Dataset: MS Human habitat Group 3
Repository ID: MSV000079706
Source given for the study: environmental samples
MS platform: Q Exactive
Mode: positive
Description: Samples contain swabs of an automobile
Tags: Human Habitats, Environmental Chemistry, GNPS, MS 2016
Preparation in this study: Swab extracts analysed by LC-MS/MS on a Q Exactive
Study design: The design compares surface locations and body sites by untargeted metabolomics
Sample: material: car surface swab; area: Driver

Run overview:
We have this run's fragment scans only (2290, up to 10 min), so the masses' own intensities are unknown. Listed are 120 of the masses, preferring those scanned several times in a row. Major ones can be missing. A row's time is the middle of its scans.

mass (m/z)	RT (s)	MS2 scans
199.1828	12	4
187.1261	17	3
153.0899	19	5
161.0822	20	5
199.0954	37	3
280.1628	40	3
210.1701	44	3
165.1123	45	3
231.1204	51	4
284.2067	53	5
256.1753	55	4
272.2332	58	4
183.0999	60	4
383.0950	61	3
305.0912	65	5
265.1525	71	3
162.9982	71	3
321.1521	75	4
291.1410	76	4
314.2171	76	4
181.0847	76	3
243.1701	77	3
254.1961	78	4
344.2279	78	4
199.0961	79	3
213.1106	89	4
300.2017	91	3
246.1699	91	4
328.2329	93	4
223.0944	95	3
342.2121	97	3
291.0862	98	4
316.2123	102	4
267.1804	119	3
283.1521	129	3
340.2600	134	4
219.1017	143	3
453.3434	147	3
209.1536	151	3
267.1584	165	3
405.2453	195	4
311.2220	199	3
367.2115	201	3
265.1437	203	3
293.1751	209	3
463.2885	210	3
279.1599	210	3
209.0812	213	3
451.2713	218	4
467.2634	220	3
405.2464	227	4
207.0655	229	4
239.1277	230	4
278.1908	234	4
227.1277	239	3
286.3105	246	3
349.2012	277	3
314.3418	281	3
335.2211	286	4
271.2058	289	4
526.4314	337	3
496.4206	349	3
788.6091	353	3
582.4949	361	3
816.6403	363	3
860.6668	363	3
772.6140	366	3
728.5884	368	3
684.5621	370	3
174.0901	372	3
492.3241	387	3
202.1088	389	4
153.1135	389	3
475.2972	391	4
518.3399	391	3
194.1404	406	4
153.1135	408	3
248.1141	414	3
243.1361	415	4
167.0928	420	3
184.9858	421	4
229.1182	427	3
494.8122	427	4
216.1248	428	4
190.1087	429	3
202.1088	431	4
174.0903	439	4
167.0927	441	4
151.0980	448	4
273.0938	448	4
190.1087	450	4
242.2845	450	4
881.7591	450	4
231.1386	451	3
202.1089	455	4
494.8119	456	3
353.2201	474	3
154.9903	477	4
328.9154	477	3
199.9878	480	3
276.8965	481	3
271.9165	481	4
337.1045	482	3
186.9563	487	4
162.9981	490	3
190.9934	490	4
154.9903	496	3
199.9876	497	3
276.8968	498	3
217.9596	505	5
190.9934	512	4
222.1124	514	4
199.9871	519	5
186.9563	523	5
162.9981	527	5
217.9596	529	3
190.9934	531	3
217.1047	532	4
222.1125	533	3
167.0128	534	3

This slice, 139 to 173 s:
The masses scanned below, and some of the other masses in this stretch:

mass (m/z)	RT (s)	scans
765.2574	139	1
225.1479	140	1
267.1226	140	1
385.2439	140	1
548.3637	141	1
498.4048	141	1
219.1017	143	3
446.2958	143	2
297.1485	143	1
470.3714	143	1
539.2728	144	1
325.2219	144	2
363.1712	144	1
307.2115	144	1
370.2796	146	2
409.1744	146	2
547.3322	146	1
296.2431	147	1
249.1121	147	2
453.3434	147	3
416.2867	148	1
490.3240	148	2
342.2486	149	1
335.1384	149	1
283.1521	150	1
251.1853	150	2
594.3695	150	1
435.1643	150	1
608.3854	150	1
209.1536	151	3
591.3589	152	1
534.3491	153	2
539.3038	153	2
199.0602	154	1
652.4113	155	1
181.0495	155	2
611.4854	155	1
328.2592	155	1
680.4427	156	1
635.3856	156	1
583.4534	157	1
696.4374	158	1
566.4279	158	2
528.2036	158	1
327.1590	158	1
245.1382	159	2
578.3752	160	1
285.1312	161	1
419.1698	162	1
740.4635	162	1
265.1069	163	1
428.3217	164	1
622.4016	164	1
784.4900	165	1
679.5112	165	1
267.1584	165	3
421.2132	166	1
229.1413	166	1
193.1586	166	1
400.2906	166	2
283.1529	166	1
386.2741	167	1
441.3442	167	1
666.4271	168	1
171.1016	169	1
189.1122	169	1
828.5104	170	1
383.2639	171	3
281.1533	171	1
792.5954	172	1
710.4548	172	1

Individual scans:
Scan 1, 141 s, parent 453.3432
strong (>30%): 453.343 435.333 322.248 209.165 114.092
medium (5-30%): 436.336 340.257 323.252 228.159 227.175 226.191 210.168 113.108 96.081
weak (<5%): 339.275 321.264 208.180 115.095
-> Composition C24H45N4O4+; not identified further. Confidence 0.99.
Fragment ions: 96.081 C6H10N+; 113.108 C6H13N2+; 114.092 C6H12NO+; 208.180 C12H22N3+; 209.165 C12H21N2O+; 226.191 C12H24N3O+; 227.175 C12H23N2O2+; 228.159 C12H22NO3+; 322.248 C18H32N3O2+; 339.275 C18H35N4O2+; 435.333 C24H43N4O3+; 453.343 precursor

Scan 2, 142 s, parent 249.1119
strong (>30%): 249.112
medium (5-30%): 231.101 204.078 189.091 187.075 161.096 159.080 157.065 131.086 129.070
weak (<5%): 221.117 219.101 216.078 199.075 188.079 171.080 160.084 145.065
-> Composition C14H17O4+; not identified further. May be an in-source fragment. Confidence 1.00.
Fragment ions: 129.070 C10H9+; 131.086 C10H11+; 145.065 C10H9O+; 157.065 C11H9O+; 159.080 C11H11O+; 161.096 C11H13O+; 171.080 C12H11O+; 187.075 C12H11O2+; 189.091 C12H13O2+; 199.075 C13H11O2+; 204.078 C12H12O3+•; 216.078 C13H12O3+•; 219.101 C13H15O3+; 221.117 C13H17O3+; 231.101 C14H15O3+; 249.112 precursor

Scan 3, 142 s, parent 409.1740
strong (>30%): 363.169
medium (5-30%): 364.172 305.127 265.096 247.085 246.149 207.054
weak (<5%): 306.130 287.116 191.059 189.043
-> Mass differences fit CH2O2 to 363.169.

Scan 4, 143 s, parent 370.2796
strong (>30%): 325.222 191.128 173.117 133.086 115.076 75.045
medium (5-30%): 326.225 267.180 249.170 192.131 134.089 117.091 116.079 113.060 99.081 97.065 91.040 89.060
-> C17H40NO7+; most likely C17H36O7 as [M+NH4]+. No structure assigned. Confidence 0.78.
Fragment ions: 75.045 C3H7O2+; 89.060 C4H9O2+; 91.040 C3H7O3+; 97.065 C6H9O+; 99.081 C6H11O+; 113.060 C6H9O2+; 115.076 C6H11O2+; 117.091 C6H13O2+; 173.117 C9H17O3+; 191.128 C9H19O4+; 267.180 C12H27O6+; 325.222 C15H33O7+

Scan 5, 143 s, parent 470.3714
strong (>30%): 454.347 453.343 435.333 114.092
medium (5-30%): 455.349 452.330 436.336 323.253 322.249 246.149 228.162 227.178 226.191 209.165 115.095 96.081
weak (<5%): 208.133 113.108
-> Tentatively O=C1CCCCCNC(=O)CCCCCNC(=O)CCCCCNC(=O)CCCCCN1 (C24H44N4O4, [M+NH4]+). Confidence 0.59.
Possible structures for C24H44N4O4 [M+NH4]+ (probability): O=C1CCCCCNC(=O)CCCCCNC(=O)CCCCCNC(=O)CCCCCN1: 59%; other: 41%
Fragment ions: 96.081 C6H10N+; 113.108 C6H13N2+; 114.092 C6H12NO+; 208.133 C12H18NO2+; 209.165 C12H21N2O+; 226.191 C12H24N3O+; 246.149 C15H20NO2+; 322.249 C18H32N3O2+; 435.333 C24H43N4O3+; 453.343 C24H45N4O4+

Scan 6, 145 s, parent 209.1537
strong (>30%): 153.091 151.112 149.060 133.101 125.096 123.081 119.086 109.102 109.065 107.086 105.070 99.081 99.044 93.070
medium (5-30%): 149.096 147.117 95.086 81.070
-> C13H21O2+; most likely C13H20O2 as [M+H]+. No structure assigned. Confidence 0.77.
Possible structures for C13H20O2 [M+H]+ (probability): CC(=O)C=CC12OC1(C)CCCC2(C)C: 22%; 3,5,5-trimethyl-4-(3-oxobutyl)cyclohex-2-en-1-one, CC(=O)CCC1C(C)=CC(=O)CC1(C)C: 9%; other: 69%
Fragment ions: 81.070 C6H9+; 93.070 C7H9+; 95.086 C7H11+; 99.044 C5H7O2+; 99.081 C6H11O+; 105.070 C8H9+; 107.086 C8H11+; 109.065 C7H9O+; 109.102 C8H13+; 119.086 C9H11+; 123.081 C8H11O+; 125.096 C8H13O+; 147.117 C11H15+; 149.096 C10H13O+; 151.112 C10H15O+; 153.091 C9H13O2+

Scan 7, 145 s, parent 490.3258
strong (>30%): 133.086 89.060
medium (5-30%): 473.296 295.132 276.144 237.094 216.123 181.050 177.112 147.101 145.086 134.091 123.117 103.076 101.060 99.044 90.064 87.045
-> Best ion formula, uncertain: C21H48NO11+. Confidence 0.61.
Possible structures for C21H44O11 [M+NH4]+ (probability): COCCOCCOCCOCCOCCOCCOCCOCCOCCOCCO: 37%; other: 63%
Fragment ions: 87.045 C4H7O2+; 89.060 C4H9O2+; 99.044 C5H7O2+; 101.060 C5H9O2+; 103.076 C5H11O2+; 123.117 C9H15+; 145.086 C7H13O3+; 147.101 C7H15O3+; 177.112 C8H17O4+; 181.050 C9H9O4+; 216.123 C10H18NO4+; 473.296 C21H45O11+

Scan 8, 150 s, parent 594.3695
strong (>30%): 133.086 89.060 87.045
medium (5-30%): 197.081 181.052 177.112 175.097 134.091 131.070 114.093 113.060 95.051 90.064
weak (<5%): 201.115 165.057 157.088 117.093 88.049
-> C25H56NO14+; most likely C25H52O14 as [M+NH4]+. No structure assigned. Confidence 0.78.
Fragment ions: 87.045 C4H7O2+; 89.060 C4H9O2+; 113.060 C6H9O2+; 131.070 C6H11O3+; 175.097 C8H15O4+; 177.112 C8H17O4+; 197.081 C10H13O4+

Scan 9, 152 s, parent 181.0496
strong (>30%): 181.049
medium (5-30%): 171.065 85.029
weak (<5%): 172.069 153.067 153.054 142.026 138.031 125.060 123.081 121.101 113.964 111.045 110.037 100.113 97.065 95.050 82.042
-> Tentatively Syringic acid, COc1cc(C(=O)O)cc(OC)c1O (C9H10O5, [M+H-H2O]+). Confidence 0.56.
Possible structures for C9H10O5 [M+H-H2O]+ (probability): Syringic acid, COc1cc(C(=O)O)cc(OC)c1O: 56%; 3-Hydroxy-4,5-dimethoxybenzoic acid, COc1cc(C(=O)O)cc(O)c1OC: 4%; other: 40%
Fragment ions: 85.029 C4H5O2+; 95.050 C6H7O+; 97.065 C6H9O+; 110.037 C6H6O2+•; 111.045 C6H7O2+; 125.060 C7H9O2+; 138.031 C7H6O3+•; 142.026 C6H6O4+•; 153.054 C8H9O3+; 181.049 precursor

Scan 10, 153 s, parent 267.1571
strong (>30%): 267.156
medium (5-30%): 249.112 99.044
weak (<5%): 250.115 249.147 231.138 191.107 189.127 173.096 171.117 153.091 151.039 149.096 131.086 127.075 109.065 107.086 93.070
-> C13H24NaO4+; most likely C13H24O4 as [M+Na]+. No structure assigned. This ion alone may not settle the call. Confidence 0.80.
Fragment ions: 93.070 C7H9+; 99.044 C5H7O2+; 107.086 C8H11+; 109.065 C7H9O+; 127.075 C7H11O2+; 131.086 C10H11+; 149.096 C10H13O+; 153.091 C9H13O2+; 171.117 C13H15+; 189.127 C13H17O+; 249.147 C13H22NaO3+; 267.156 precursor

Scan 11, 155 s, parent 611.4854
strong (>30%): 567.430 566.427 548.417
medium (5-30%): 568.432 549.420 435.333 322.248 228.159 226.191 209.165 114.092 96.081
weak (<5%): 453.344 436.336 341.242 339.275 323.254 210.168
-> Mass differences fit C2H7N to 566.427. Fragments with one fitting formula: 114.092 C6H12NO+, 96.081 C6H10N+.

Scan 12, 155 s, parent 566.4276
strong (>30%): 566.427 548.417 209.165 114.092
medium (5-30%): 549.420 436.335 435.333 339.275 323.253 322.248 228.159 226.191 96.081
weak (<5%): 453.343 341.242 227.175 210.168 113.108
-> Tentatively O=C1CCCCCNC(=O)CCCCCNC(=O)CCCCCNC(=O)CCCCCNC(=O)CCCCCN1 (C30H55N5O5, [M+H]+). Confidence 0.58.
Possible structures for C30H55N5O5 [M+H]+ (probability): O=C1CCCCCNC(=O)CCCCCNC(=O)CCCCCNC(=O)CCCCCNC(=O)CCCCCN1: 58%; other: 42%
Fragment ions: 96.081 C6H10N+; 113.108 C6H13N2+; 114.092 C6H12NO+; 209.165 C12H21N2O+; 226.191 C12H24N3O+; 227.175 C12H23N2O2+; 228.159 C12H22NO3+; 322.248 C18H32N3O2+; 339.275 C18H35N4O2+; 435.333 C24H43N4O3+; 453.343 C24H45N4O4+; 548.417 C30H54N5O4+; 566.427 precursor

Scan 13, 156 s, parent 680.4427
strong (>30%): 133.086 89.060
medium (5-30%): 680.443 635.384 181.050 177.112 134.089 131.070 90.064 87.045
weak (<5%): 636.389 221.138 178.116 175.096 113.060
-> C30H66NO15+; most likely C30H62O15 as [M+NH4]+. No structure assigned. Confidence 0.86. Class: Organooxygen compounds.
Possible structures for C30H62O15 [M+NH4]+ (probability): CCOCCOCCOCCOCCOCCOCCOCCOCCOCCOCCOCCOCCOCCOCCO: 43%; OCCOCCOCCOCCOCCOCCOCCCCOCCOCCOCCOCCOCCOCCOCCO: 17%; other: 40%
Fragment ions: 87.045 C4H7O2+; 89.060 C4H9O2+; 131.070 C6H11O3+; 175.096 C8H15O4+; 177.112 C8H17O4+; 181.050 C9H9O4+; 221.138 C10H21O5+; 635.384 C28H59O15+; 680.443 precursor

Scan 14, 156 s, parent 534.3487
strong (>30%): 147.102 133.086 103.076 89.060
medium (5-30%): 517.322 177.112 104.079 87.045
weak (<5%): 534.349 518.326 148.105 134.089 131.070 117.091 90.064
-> [M+NH4]+ of C23H48O12, probably COCCOCCOCCOCCOCCOCCOCCOCCOCCOCCOCCO. Confidence 0.77.
Possible structures for C23H48O12 [M+NH4]+ (probability): COCCOCCOCCOCCOCCOCCOCCOCCOCCOCCOCCO: 77%; other: 23%
Fragment ions: 87.045 C4H7O2+; 89.060 C4H9O2+; 103.076 C5H11O2+ from *CCOCCOC; 117.091 C6H13O2+; 147.102 C7H15O3+ from *CCOCCOCCOC; 177.112 C8H17O4+; 517.322 C23H49O12+; 534.349 precursor

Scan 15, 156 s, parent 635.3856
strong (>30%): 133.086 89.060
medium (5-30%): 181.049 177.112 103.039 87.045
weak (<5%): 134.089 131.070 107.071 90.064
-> [M+H]+ of C28H58O15, probably HO-PEG14-OH, OCCOCCOCCOCCOCCOCCOCCOCCOCCOCCOCCOCCOCCOCCO. Confidence 0.82.
Possible structures for C28H58O15 [M+H]+ (probability): HO-PEG14-OH, OCCOCCOCCOCCOCCOCCOCCOCCOCCOCCOCCOCCOCCOCCO: 82%; other: 18%
Fragment ions: 87.045 C4H7O2+; 89.060 C4H9O2+ from *CCOCCO; 103.039 C4H7O3+; 131.070 C6H11O3+; 177.112 C8H17O4+ from *CCOCCOCCOCCO; 181.049 C9H9O4+

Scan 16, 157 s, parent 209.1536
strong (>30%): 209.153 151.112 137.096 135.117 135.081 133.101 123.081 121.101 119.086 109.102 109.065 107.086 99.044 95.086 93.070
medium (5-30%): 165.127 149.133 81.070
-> Composition C13H21O2+; not identified further. Confidence 1.00.
Fragment ions: 81.070 C6H9+; 93.070 C7H9+; 95.086 C7H11+; 99.044 C5H7O2+; 107.086 C8H11+; 109.065 C7H9O+; 109.102 C8H13+; 119.086 C9H11+; 121.101 C9H13+; 123.081 C8H11O+; 135.081 C9H11O+; 135.117 C10H15+; 137.096 C9H13O+; 149.133 C11H17+; 151.112 C10H15O+; 165.127 C11H17O+; 209.153 precursor

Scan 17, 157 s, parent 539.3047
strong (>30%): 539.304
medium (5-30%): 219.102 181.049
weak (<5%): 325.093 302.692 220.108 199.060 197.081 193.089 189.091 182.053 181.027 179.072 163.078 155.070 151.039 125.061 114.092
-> Appears at about the same time as scan 14, and the two masses fit one molecule, C23H48O12, as [M+NH4]+ there and [M+Na]+ here. Tentatively COCCOCCOCCOCCOCCOCCOCCOCCOCCOCCOCCO (C23H48O12, [M+Na]+). This ion alone may not settle the call. Confidence 0.62.
Fragment ions: 151.039 C8H7O3+; 155.070 C8H11O3+; 181.049 C9H9O4+; 189.091 C12H13O2+; 197.081 C10H13O4+; 199.060 C9H11O5+; 219.102 C13H15O3+; 539.304 precursor

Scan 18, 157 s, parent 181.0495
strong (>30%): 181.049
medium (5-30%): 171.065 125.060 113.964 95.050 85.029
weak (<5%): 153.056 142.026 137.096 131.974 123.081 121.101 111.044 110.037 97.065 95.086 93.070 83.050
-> Composition C9H9O4+; not identified further. May be an in-source fragment.

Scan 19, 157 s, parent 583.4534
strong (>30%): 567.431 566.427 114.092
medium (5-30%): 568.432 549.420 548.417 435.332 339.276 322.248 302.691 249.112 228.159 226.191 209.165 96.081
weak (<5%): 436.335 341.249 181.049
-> Appears at about the same time as scan 12, and the two masses fit one molecule, C30H55N5O5, as [M+H]+ there and [M+NH4]+ here. So this ion is probably C30H59N6O5+.
Possible structures for C30H55N5O5 [M+NH4]+ (probability): O=C1CCCCCNC(=O)CCCCCNC(=O)CCCCCNC(=O)CCCCCNC(=O)CCCCCN1: 49%; other: 51%
Fragment ions: 96.081 C6H10N+; 114.092 C6H12NO+; 181.049 C9H9O4+; 209.165 C12H21N2O+; 226.191 C12H24N3O+; 228.159 C12H22NO3+; 249.112 C14H17O4+; 322.248 C18H32N3O2+; 339.276 C18H35N4O2+; 341.249 C12H33N6O5+; 435.332 C24H43N4O3+; 548.417 C30H54N5O4+; 566.427 C30H56N5O5+

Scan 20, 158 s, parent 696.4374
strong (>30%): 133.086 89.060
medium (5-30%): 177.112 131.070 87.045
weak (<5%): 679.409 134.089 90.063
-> [M+NH4]+ of C30H62O16, probably HO-PEG15-OH, OCCOCCOCCOCCOCCOCCOCCOCCOCCOCCOCCOCCOCCOCCOCCO. Confidence 0.89. Class: Organooxygen compounds.
Possible structures for C30H62O16 [M+NH4]+ (probability): HO-PEG15-OH, OCCOCCOCCOCCOCCOCCOCCOCCOCCOCCOCCOCCOCCOCCOCCO: 89%; other: 11%
Fragment ions: 87.045 C4H7O2+; 89.060 C4H9O2+ from *CCOCCO; 131.070 C6H11O3+; 177.112 C8H17O4+ from *CCOCCOCCOCCO

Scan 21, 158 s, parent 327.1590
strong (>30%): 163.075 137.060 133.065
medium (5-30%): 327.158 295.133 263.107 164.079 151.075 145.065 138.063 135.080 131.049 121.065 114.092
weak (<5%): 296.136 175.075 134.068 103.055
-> Composition C20H23O4+; not identified further. Confidence 1.00.
Fragment ions: 103.055 C8H7+; 121.065 C8H9O+; 131.049 C9H7O+; 133.065 C9H9O+; 135.080 C9H11O+; 137.060 C8H9O2+; 145.065 C10H9O+; 151.075 C9H11O2+; 163.075 C10H11O2+; 263.107 C18H15O2+; 295.133 C19H19O3+; 327.158 precursor

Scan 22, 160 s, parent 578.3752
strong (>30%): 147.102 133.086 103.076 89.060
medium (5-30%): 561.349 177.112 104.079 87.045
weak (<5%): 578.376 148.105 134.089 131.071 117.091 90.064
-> [M+NH4]+ of C25H52O13, probably COCCOCCOCCOCCOCCOCCOCCOCCOCCOCCOCCOCCO. Confidence 0.70.
Possible structures for C25H52O13 [M+NH4]+ (probability): COCCOCCOCCOCCOCCOCCOCCOCCOCCOCCOCCOCCO: 70%; other: 30%
Fragment ions: 87.045 C4H7O2+; 89.060 C4H9O2+; 103.076 C5H11O2+ from *CCOCCOC; 117.091 C6H13O2+; 131.071 C6H11O3+; 147.102 C7H15O3+ from *CCOCCOCCOC; 177.112 C8H17O4+; 561.349 C25H53O13+; 578.376 precursor

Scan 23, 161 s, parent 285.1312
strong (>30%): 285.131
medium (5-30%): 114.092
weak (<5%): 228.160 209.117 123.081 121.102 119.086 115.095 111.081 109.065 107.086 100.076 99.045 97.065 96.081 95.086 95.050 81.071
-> Composition C12H22NaO6+; not identified further. This ion alone may not settle the call.

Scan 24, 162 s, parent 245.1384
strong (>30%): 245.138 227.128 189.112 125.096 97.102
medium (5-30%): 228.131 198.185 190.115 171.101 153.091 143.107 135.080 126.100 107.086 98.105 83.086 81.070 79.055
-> Composition C12H21O5+; not identified further. Confidence 0.99.
Fragment ions: 79.055 C6H7+; 81.070 C6H9+; 83.086 C6H11+; 97.102 C7H13+; 107.086 C8H11+; 125.096 C8H13O+; 135.080 C9H11O+; 143.107 C8H15O2+; 153.091 C9H13O2+; 171.101 C9H15O3+; 189.112 C9H17O4+; 227.128 C12H19O4+; 245.138 precursor

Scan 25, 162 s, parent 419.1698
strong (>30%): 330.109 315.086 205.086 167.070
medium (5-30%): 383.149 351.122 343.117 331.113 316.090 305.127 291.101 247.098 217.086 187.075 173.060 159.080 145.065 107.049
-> [M+H]+ of C22H26O8; probably syringaresinol, COc1cc(C2OCC3C(c4cc(OC)c(O)c(OC)c4)OCC23)cc(OC)c1O or a near isomer. Confidence 0.80.
Possible structures for C22H26O8 [M+H]+ (probability): syringaresinol, COc1cc(C2OCC3C(c4cc(OC)c(O)c(OC)c4)OCC23)cc(OC)c1O: 44%; other: 56%
Fragment ions: 107.049 C7H7O+; 145.065 C10H9O+; 159.080 C11H11O+; 167.070 C9H11O3+; 173.060 C11H9O2+; 187.075 C12H11O2+; 205.086 C12H13O3+; 217.086 C13H13O3+; 291.101 C19H15O3+; 315.086 C17H15O6+; 330.109 C18H18O6+•; 343.117 C19H19O6+; 351.122 C21H19O5+; 383.149 C22H23O6+

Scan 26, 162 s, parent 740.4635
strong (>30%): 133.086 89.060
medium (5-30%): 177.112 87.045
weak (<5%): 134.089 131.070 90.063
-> [M+NH4]+ of C32H66O17, probably HO-PEG16-OH, OCCOCCOCCOCCOCCOCCOCCOCCOCCOCCOCCOCCOCCOCCOCCOCCO. Confidence 0.84. Class: Organooxygen compounds.
Possible structures for C32H66O17 [M+NH4]+ (probability): HO-PEG16-OH, OCCOCCOCCOCCOCCOCCOCCOCCOCCOCCOCCOCCOCCOCCOCCOCCO: 84%; other: 16%
Fragment ions: 87.045 C4H7O2+; 89.060 C4H9O2+ from *CCOCCO; 131.070 C6H11O3+; 177.112 C8H17O4+ from *CCOCCOCCOCCO

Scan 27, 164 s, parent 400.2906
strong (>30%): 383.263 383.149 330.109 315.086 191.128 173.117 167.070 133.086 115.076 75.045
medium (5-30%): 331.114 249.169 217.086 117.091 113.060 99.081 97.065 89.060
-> Best ion formula, uncertain: C18H42NO8+. This ion alone may not settle the call. Confidence 0.85.
Fragment ions: 75.045 C3H7O2+; 89.060 C4H9O2+; 97.065 C6H9O+; 99.081 C6H11O+; 113.060 C6H9O2+; 115.076 C6H11O2+; 117.091 C6H13O2+; 167.070 C9H11O3+; 173.117 C9H17O3+; 191.128 C9H19O4+; 383.263 C18H39O8+

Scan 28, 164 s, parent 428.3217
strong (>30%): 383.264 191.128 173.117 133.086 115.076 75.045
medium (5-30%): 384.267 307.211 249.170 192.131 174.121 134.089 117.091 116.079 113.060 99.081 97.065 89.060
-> Mass differences fit C2H7N to 383.264. Fragments with one fitting formula: 117.091 C6H13O2+, 115.076 C6H11O2+, 113.060 C6H9O2+, 99.081 C6H11O+, 97.065 C6H9O+, 89.060 C4H9O2+, 75.045 C3H7O2+.

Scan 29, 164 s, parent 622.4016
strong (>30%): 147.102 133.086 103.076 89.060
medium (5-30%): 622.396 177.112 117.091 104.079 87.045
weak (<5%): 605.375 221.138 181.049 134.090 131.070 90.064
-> Tentatively COCCOCCOCCOCCOCCOCCOCCOCCOCCOCCOCCOCCOCCO (C27H56O14, [M+NH4]+). Confidence 0.65.
Possible structures for C27H56O14 [M+NH4]+ (probability): COCCOCCOCCOCCOCCOCCOCCOCCOCCOCCOCCOCCOCCO: 65%; other: 35%
Fragment ions: 87.045 C4H7O2+; 89.060 C4H9O2+; 103.076 C5H11O2+; 117.091 C6H13O2+; 131.070 C6H11O3+; 147.102 C7H15O3+; 177.112 C8H17O4+; 181.049 C9H9O4+; 605.375 C27H57O14+; 622.396 precursor

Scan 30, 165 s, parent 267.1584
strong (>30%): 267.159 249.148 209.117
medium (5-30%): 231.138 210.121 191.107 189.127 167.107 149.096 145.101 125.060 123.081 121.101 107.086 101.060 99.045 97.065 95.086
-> Composition C15H23O4+; not identified further. Confidence 1.00.
Fragment ions: 95.086 C7H11+; 97.065 C6H9O+; 99.045 C5H7O2+; 101.060 C5H9O2+; 107.086 C8H11+; 121.101 C9H13+; 123.081 C8H11O+; 125.060 C7H9O2+; 145.101 C11H13+; 149.096 C10H13O+; 167.107 C10H15O2+; 189.127 C13H17O+; 191.107 C12H15O2+; 209.117 C12H17O3+; 231.138 C15H19O2+; 249.148 C15H21O3+; 267.159 precursor

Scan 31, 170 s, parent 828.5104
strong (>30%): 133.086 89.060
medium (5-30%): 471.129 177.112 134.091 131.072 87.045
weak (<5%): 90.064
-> [M+NH4]+ of C36H74O19, probably OCCOCCOCCOCCOCCOCCOCCOCCOCCOCCOCCOCCOCCOCCOCCOCCOCCOCCO. Confidence 0.70.
Possible structures for C36H74O19 [M+NH4]+ (probability): OCCOCCOCCOCCOCCOCCOCCOCCOCCOCCOCCOCCOCCOCCOCCOCCOCCOCCO: 70%; other: 30%
Fragment ions: 87.045 C4H7O2+; 89.060 C4H9O2+ from *CCOCCO; 177.112 C8H17O4+ from *CCOCCOCCOCCO

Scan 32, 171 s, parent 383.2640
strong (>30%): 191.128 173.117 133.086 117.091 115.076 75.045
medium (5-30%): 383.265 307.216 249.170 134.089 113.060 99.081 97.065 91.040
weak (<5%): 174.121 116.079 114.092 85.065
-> C18H39O8+; most likely C18H38O8 as [M+H]+. No structure assigned. Confidence 0.91. Class: Organooxygen compounds.
Fragment ions: 75.045 C3H7O2+; 85.065 C5H9O+; 91.040 C3H7O3+; 97.065 C6H9O+; 99.081 C6H11O+; 113.060 C6H9O2+; 115.076 C6H11O2+; 117.091 C6H13O2+; 173.117 C9H17O3+; 191.128 C9H19O4+; 249.170 C12H25O5+; 383.265 precursor

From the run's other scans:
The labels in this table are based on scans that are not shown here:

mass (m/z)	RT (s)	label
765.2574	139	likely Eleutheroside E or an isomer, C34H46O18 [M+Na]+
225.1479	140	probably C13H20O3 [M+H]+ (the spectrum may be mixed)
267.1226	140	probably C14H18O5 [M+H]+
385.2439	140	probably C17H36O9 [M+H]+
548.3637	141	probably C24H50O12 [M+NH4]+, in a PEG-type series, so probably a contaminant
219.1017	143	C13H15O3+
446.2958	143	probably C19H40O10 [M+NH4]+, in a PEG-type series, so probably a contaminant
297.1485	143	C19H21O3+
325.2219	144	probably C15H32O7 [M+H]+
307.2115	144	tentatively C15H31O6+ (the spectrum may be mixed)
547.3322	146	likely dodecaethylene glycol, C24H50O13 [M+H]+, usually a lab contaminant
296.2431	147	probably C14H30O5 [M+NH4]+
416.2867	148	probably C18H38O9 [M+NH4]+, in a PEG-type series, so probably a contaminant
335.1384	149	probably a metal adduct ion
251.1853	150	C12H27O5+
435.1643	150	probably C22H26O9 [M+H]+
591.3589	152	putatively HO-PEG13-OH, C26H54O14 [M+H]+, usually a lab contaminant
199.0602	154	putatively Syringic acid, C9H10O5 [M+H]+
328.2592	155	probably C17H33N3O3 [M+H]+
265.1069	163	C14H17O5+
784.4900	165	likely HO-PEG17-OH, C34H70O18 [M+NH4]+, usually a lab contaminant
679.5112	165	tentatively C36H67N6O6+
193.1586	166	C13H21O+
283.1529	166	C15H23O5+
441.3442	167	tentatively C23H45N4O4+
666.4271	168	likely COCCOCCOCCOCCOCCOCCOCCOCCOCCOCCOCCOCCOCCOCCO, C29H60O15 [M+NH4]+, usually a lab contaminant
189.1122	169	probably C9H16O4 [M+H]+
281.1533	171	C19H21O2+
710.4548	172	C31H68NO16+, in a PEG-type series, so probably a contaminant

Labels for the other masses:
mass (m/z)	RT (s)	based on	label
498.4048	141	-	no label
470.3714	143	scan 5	tentatively O=C1CCCCCNC(=O)CCCCCNC(=O)CCCCCNC(=O)CCCCCN1, C24H44N4O4 [M+NH4]+, usually a lab contaminant
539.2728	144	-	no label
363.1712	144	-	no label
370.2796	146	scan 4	probably C17H36O7 [M+NH4]+
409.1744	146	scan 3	no label
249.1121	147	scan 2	C14H17O4+
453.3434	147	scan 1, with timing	probably [M+H]+ of the molecule that gives 470.3714 (tentatively O=C1CCCCCNC(=O)CCCCCNC(=O)CCCCCNC(=O)CCCCCN1), usually a lab contaminant
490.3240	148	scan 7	tentatively C21H48NO11+, in a PEG-type series, so probably a contaminant
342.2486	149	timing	probably [M+NH4]+ of the molecule that gives 325.2219 (C15H32O7)
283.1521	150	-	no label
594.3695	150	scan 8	probably C25H52O14 [M+NH4]+
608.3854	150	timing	probably [M+NH4]+ of the molecule that gives 591.3589 (putatively HO-PEG13-OH), usually a lab contaminant
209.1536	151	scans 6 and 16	probably C13H20O2 [M+H]+
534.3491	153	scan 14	likely COCCOCCOCCOCCOCCOCCOCCOCCOCCOCCOCCO, C23H48O12 [M+NH4]+, usually a lab contaminant
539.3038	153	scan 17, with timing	probably [M+Na]+ of the molecule that gives 534.3491 (likely COCCOCCOCCOCCOCCOCCOCCOCCOCCOCCOCCO), usually a lab contaminant
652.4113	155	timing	probably [M+NH4]+ of the molecule that gives 635.3856 (likely HO-PEG14-OH), usually a lab contaminant
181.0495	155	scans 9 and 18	tentatively Syringic acid, C9H10O5 [M+H-H2O]+
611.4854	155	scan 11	no label
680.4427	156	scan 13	probably C30H62O15 [M+NH4]+, in a PEG-type series, so probably a contaminant
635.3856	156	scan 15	likely HO-PEG14-OH, C28H58O15 [M+H]+, usually a lab contaminant
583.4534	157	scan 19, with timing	probably [M+NH4]+ of the molecule that gives 566.4279 (C30H55N5O5), usually a lab contaminant
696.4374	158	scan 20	likely HO-PEG15-OH, C30H62O16 [M+NH4]+, usually a lab contaminant
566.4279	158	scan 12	tentatively O=C1CCCCCNC(=O)CCCCCNC(=O)CCCCCNC(=O)CCCCCNC(=O)CCCCCN1, C30H55N5O5 [M+H]+, usually a lab contaminant
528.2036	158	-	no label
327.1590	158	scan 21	C20H23O4+
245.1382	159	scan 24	C12H21O5+
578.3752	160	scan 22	likely COCCOCCOCCOCCOCCOCCOCCOCCOCCOCCOCCOCCO, C25H52O13 [M+NH4]+, usually a lab contaminant
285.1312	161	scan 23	probably C12H22NaO6+
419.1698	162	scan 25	likely syringaresinol or an isomer, C22H26O8 [M+H]+
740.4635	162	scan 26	likely HO-PEG16-OH, C32H66O17 [M+NH4]+, usually a lab contaminant
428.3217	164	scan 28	no label
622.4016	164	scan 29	tentatively COCCOCCOCCOCCOCCOCCOCCOCCOCCOCCOCCOCCOCCO, C27H56O14 [M+NH4]+, usually a lab contaminant
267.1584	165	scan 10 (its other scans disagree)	probably C13H24O4 [M+Na]+
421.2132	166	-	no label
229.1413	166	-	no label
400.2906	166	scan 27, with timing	probably [M+NH4]+ of the molecule that gives 383.2639 (C18H38O8)
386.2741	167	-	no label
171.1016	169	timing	probably [M+H-H2O]+ of the molecule that gives 189.1122 (C9H16O4)
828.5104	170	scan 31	likely OCCOCCOCCOCCOCCOCCOCCOCCOCCOCCOCCOCCOCCOCCOCCOCCOCCOCCO, C36H74O19 [M+NH4]+, usually a lab contaminant
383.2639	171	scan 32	probably C18H38O8 [M+H]+
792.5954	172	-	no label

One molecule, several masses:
- At 143 s, 2 masses probably come from one molecule, tentatively O=C1CCCCCNC(=O)CCCCCNC(=O)CCCCCNC(=O)CCCCCN1 (C24H44N4O4), usually a lab contaminant: 470.3714 [M+NH4]+ and 453.3434 [M+H]+.
- At 144 s, 2 masses probably come from one molecule, C15H32O7: 325.2219 [M+H]+ and 342.2486 [M+NH4]+.
- At 152 s, 2 masses probably come from one molecule, putatively HO-PEG13-OH (C26H54O14), usually a lab contaminant: 591.3589 [M+H]+ and 608.3854 [M+NH4]+.
- At 153 s, 2 masses probably come from one molecule, likely COCCOCCOCCOCCOCCOCCOCCOCCOCCOCCOCCO (C23H48O12), usually a lab contaminant: 534.3491 [M+NH4]+ and 539.3038 [M+Na]+.
- At 156 s, 2 masses probably come from one molecule, likely HO-PEG14-OH (C28H58O15), usually a lab contaminant: 635.3856 [M+H]+ and 652.4113 [M+NH4]+.
- At 158 s, 2 masses probably come from one molecule, tentatively O=C1CCCCCNC(=O)CCCCCNC(=O)CCCCCNC(=O)CCCCCNC(=O)CCCCCN1 (C30H55N5O5), usually a lab contaminant: 566.4279 [M+H]+ and 583.4534 [M+NH4]+.
- At 169 s, 2 masses probably come from one molecule, C9H16O4: 189.1122 [M+H]+ and 171.1016 [M+H-H2O]+.
- At 171 s, 2 masses probably come from one molecule, C18H38O8: 383.2639 [M+H]+ and 400.2906 [M+NH4]+.